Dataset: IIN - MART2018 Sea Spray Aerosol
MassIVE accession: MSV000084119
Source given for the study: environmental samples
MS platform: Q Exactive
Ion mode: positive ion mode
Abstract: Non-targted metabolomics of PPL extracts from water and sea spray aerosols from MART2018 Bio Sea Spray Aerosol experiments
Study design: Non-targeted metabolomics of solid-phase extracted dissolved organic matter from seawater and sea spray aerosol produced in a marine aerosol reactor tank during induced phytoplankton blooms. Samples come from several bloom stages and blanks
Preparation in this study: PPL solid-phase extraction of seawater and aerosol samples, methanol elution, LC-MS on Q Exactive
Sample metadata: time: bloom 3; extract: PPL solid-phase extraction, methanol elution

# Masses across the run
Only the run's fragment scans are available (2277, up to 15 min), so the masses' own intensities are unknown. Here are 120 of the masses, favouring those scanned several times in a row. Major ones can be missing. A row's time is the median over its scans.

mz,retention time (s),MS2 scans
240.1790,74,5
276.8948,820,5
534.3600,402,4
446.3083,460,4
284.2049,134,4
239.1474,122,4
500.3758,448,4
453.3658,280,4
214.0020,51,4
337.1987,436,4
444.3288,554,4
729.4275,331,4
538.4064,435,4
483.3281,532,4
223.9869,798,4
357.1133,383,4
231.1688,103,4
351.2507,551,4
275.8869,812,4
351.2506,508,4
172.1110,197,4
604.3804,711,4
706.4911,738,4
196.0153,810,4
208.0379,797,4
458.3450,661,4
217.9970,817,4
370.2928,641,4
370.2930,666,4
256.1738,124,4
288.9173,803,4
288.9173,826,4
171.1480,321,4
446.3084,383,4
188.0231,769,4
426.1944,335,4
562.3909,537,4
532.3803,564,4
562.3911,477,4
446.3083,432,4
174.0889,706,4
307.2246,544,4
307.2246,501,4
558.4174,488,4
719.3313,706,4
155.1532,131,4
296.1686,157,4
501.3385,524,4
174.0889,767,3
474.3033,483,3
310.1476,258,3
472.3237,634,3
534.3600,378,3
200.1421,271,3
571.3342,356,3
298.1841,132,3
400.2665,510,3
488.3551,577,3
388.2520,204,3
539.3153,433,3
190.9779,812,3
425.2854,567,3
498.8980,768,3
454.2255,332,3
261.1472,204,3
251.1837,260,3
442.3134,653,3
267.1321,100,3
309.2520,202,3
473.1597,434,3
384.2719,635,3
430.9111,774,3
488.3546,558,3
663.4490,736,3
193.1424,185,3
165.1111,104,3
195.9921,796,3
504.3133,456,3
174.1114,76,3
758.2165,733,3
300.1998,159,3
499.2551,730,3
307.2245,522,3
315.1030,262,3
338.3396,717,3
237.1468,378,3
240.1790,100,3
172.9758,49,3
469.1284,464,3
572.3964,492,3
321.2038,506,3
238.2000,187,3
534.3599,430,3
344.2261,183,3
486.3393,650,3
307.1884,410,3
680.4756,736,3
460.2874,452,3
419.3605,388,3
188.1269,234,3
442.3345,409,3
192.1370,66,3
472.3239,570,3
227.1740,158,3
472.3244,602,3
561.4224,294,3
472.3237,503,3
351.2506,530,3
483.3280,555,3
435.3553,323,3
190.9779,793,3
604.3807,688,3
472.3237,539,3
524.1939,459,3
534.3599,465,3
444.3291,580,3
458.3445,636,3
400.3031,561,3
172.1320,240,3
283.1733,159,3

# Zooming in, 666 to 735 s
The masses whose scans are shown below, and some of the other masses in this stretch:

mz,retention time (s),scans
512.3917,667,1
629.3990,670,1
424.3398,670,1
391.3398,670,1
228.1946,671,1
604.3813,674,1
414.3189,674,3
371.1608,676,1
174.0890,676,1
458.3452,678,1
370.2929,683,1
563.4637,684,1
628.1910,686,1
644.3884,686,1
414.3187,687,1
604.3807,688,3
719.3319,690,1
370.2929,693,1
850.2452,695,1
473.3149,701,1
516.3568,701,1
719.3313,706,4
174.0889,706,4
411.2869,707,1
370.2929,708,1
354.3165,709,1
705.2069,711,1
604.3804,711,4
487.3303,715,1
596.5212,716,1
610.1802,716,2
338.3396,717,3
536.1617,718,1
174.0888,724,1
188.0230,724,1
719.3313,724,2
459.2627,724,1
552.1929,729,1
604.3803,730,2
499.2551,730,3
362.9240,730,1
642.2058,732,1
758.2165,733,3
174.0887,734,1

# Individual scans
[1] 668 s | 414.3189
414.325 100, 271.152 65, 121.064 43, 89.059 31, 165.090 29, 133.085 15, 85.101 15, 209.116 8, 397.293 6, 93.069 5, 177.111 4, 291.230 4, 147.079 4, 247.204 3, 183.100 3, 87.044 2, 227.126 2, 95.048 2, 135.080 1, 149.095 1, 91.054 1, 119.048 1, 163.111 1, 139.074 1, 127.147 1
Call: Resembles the [M+NH4]+ spectrum of MG 18:3 (m/z 370.2952); the precursor differs by +C2H4O. (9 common, 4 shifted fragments) So [M+NH4]+ of C23H40O5. Treat the relationship as a lead only.

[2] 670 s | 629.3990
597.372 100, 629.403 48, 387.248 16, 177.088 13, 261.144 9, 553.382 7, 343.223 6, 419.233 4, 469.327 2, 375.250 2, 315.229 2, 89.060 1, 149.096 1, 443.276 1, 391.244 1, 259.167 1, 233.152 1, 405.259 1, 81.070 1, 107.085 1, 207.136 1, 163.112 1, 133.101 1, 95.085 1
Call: Peaks explained: 597.372 C34H54NaO7+, 553.382 C33H54NaO5+, 387.248 C22H36NaO4+, 343.223 C20H32NaO3+, 261.144 C14H22NaO3+, 177.088 C9H14NaO2+. Ion C35H58NaO8+, likely [M+Na]+ of C35H58O8; structure open. (p = 0.98)

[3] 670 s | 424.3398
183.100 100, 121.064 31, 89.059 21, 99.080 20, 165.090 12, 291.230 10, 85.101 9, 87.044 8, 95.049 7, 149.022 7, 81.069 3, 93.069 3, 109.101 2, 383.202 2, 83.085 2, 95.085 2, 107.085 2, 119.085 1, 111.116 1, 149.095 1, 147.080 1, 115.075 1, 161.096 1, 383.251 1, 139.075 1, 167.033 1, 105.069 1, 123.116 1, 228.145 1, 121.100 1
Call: Ion formula probably C25H46NO4+. (p = 0.72)

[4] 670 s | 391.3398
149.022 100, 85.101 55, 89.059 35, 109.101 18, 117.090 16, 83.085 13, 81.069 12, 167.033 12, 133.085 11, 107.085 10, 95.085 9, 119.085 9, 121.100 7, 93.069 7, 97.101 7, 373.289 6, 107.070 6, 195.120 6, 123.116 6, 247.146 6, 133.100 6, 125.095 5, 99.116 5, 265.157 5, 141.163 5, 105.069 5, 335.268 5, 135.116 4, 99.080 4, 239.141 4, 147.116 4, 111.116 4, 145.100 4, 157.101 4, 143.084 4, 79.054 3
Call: Ion C22H47O5+, likely [M+H]+ of C22H46O5; structure open. (p = 0.93).
Possible structures for C22H46O5 [M+H]+ (probability):
  2-[2-[2-(2-tetradecoxyethoxy)ethoxy]ethoxy]ethanol, CCCCCCCCCCCCCCOCCOCCOCCOCCO 8%
  CCCCCCCCCCOCC(C)OCC(C)OCC(C)OCC(C)O 4%
  none of these 88%

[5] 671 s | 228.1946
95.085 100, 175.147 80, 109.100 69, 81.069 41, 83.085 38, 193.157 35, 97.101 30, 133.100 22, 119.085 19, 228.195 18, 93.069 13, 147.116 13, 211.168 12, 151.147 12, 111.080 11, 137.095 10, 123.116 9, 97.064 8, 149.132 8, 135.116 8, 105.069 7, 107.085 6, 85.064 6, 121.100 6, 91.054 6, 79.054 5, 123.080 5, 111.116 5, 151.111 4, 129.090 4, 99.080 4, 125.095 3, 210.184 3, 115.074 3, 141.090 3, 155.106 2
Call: The ion is C13H26NO2+. (p = 1.00) Likely class: Fatty Acyls.

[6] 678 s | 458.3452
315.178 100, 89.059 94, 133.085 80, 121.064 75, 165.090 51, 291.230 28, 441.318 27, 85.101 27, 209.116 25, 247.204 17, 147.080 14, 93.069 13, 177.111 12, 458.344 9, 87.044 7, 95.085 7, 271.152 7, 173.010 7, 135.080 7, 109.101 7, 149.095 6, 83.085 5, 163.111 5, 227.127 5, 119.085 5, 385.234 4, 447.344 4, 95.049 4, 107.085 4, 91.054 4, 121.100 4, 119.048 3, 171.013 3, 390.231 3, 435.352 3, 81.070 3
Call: Peaks explained: 441.318 C25H45O6+, 315.178 C16H27O6+, 165.090 C10H13O2+, 121.064 C8H9O+. Ion C25H48NO6+, likely [M+NH4]+ of C25H44O6; structure open. (p = 0.99).
Possible structures for C25H44O6 [M+NH4]+ (probability):
  CCCCCCC(C)(C)c1ccc(OCCOCCOCCOCCOCCO)cc1 28%
  CCCCCCCCCc1ccc(OCCOCCOCCOCCOCCO)cc1 14%
  none of these 58%

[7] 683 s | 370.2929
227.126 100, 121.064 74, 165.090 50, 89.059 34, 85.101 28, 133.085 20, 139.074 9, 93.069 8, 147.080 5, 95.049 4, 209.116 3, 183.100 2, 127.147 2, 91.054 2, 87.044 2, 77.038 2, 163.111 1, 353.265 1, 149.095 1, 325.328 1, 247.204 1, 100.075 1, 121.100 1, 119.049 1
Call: Ion C21H40NO4+, likely [M+NH4]+ of C21H36O4; structure open. (p = 0.99).
Possible structures for C21H36O4 [M+NH4]+ (probability):
  CCCCCCC(C)(C)c1ccc(OCCOCCOCCO)cc1 29%
  none of these 71%

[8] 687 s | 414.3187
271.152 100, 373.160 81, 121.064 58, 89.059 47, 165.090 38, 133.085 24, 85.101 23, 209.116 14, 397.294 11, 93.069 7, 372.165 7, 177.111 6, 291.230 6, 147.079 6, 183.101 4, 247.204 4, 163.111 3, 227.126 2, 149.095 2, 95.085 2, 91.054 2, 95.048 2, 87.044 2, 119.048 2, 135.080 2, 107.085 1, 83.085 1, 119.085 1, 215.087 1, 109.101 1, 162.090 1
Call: Peaks explained: 271.152 C14H23O5+, 121.064 C8H9O+. Ion C23H44NO5+, likely [M+NH4]+ of C23H40O5; structure open. (p = 1.00).
Possible structures for C23H40O5 [M+NH4]+ (probability):
  CCCCCCC(C)(C)c1ccc(OCCOCCOCCOCCO)cc1 29%
  nonoxynol 4, CCCCCCCCCc1ccc(OCCOCCOCCOCCO)cc1 4%
  none of these 67%

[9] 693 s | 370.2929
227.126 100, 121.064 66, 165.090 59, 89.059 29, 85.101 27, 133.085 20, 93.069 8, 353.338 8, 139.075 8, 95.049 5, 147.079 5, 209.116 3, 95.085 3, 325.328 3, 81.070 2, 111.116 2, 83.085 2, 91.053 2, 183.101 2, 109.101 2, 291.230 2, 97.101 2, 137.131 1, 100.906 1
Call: Ion C21H40NO4+, likely [M+NH4]+ of C21H36O4; structure open. (p = 0.99). Likely class: Phenol ethers.
Possible structures for C21H36O4 [M+NH4]+ (probability):
  CCCCCCC(C)(C)c1ccc(OCCOCCOCCO)cc1 29%
  none of these 71%

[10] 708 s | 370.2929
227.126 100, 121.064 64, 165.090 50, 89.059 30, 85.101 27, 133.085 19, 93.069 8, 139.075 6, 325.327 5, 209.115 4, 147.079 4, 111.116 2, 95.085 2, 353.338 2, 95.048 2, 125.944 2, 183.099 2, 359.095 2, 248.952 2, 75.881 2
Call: Fragments: 227.126 C12H19O4+, 121.064 C8H9O+. Ion C21H40NO4+, likely [M+NH4]+ of C21H36O4; structure open. (p = 0.99).
Possible structures for C21H36O4 [M+NH4]+ (probability):
  CCCCCCC(C)(C)c1ccc(OCCOCCOCCO)cc1 29%
  none of these 71%

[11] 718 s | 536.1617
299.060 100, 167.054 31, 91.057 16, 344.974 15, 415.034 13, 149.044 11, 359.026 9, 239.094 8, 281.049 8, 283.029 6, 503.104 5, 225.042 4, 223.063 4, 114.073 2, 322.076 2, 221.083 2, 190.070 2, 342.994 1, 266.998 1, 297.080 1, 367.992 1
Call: Reads as siloxane background ion. (p = 0.95)

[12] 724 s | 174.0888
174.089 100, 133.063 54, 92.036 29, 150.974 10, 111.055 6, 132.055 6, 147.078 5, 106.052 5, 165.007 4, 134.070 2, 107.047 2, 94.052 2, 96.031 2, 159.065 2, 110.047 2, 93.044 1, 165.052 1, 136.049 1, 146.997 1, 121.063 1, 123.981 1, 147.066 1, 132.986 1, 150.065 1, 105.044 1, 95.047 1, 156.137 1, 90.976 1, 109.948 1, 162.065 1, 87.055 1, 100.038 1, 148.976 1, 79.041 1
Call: Low-mass fragments fit 132.055 C7H6N3+.

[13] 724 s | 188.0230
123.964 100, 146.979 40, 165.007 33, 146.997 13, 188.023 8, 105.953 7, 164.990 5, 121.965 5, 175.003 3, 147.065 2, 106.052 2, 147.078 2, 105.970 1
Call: Likely iron adduct ion: FeC5H12N2O2+. (p = 0.81)

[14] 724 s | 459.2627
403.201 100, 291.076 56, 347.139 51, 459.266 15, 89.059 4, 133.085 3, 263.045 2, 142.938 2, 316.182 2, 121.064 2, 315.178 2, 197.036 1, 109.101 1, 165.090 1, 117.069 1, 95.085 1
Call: Ion formula probably C27H40O4P+. (p = 0.54)

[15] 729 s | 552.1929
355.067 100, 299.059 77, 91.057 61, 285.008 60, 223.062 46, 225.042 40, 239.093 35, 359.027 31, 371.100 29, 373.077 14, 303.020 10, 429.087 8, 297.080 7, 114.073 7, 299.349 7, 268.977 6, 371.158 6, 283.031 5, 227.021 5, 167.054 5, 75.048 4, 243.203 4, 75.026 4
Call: Reads as siloxane background ion. (p = 0.95)

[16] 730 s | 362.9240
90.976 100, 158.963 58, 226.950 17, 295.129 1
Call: Reads as salt cluster ion. (p = 0.94)

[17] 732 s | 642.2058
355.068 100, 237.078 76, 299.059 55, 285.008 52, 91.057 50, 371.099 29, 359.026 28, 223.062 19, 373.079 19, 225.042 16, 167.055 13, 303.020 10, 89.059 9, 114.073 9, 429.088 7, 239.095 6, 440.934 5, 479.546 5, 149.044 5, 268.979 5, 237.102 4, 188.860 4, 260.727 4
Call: Reads as siloxane background ion. (p = 0.95)

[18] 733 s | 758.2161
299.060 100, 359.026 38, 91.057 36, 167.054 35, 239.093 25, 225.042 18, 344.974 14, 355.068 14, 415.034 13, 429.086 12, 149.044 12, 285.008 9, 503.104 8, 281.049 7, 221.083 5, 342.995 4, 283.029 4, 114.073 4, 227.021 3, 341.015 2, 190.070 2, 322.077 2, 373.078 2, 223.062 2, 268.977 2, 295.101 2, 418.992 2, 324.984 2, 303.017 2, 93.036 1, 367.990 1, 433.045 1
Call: Reads as siloxane background ion. (p = 0.95)

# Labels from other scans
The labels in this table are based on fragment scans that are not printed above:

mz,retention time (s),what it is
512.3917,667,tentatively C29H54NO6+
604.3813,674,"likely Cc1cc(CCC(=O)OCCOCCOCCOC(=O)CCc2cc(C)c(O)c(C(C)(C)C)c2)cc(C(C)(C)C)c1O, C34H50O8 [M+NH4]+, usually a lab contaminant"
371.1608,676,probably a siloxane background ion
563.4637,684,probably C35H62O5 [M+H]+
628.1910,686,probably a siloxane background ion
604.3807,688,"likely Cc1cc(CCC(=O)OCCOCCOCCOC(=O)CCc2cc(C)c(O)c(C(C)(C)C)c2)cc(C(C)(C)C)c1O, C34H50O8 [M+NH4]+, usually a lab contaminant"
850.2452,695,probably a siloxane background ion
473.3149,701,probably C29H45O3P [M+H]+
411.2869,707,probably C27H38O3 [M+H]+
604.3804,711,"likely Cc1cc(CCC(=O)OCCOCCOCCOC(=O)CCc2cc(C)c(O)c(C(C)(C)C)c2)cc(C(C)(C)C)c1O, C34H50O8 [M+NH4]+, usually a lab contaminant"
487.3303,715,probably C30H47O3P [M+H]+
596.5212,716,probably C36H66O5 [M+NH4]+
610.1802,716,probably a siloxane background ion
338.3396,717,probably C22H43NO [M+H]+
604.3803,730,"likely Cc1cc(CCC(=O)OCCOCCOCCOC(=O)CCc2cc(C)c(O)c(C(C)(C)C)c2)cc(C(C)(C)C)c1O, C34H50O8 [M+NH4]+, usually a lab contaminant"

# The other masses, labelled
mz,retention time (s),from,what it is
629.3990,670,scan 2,probably C35H58O8 [M+Na]+
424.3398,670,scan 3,tentatively C25H46NO4+
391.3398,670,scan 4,probably C22H46O5 [M+H]+
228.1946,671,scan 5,C13H26NO2+
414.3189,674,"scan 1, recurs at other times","probably C23H40O5 [M+NH4]+ (perhaps background, or a peak's tail)"
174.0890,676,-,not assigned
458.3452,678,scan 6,probably C25H44O6 [M+NH4]+
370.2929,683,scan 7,probably C21H36O4 [M+NH4]+
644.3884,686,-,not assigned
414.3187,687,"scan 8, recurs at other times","probably C23H40O5 [M+NH4]+ (perhaps background, or a peak's tail)"
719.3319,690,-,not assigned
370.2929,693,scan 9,probably C21H36O4 [M+NH4]+
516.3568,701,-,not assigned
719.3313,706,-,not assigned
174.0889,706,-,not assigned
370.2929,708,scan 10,probably C21H36O4 [M+NH4]+
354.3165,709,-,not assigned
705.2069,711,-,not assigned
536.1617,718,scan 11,probably a siloxane background ion
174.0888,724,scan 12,not assigned
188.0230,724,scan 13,probably an iron adduct ion
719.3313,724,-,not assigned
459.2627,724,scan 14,tentatively C27H40O4P+
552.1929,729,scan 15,probably a siloxane background ion
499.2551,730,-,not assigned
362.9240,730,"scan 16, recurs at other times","probably a salt cluster ion (perhaps background, or a peak's tail)"
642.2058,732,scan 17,probably a siloxane background ion
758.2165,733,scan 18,probably a siloxane background ion
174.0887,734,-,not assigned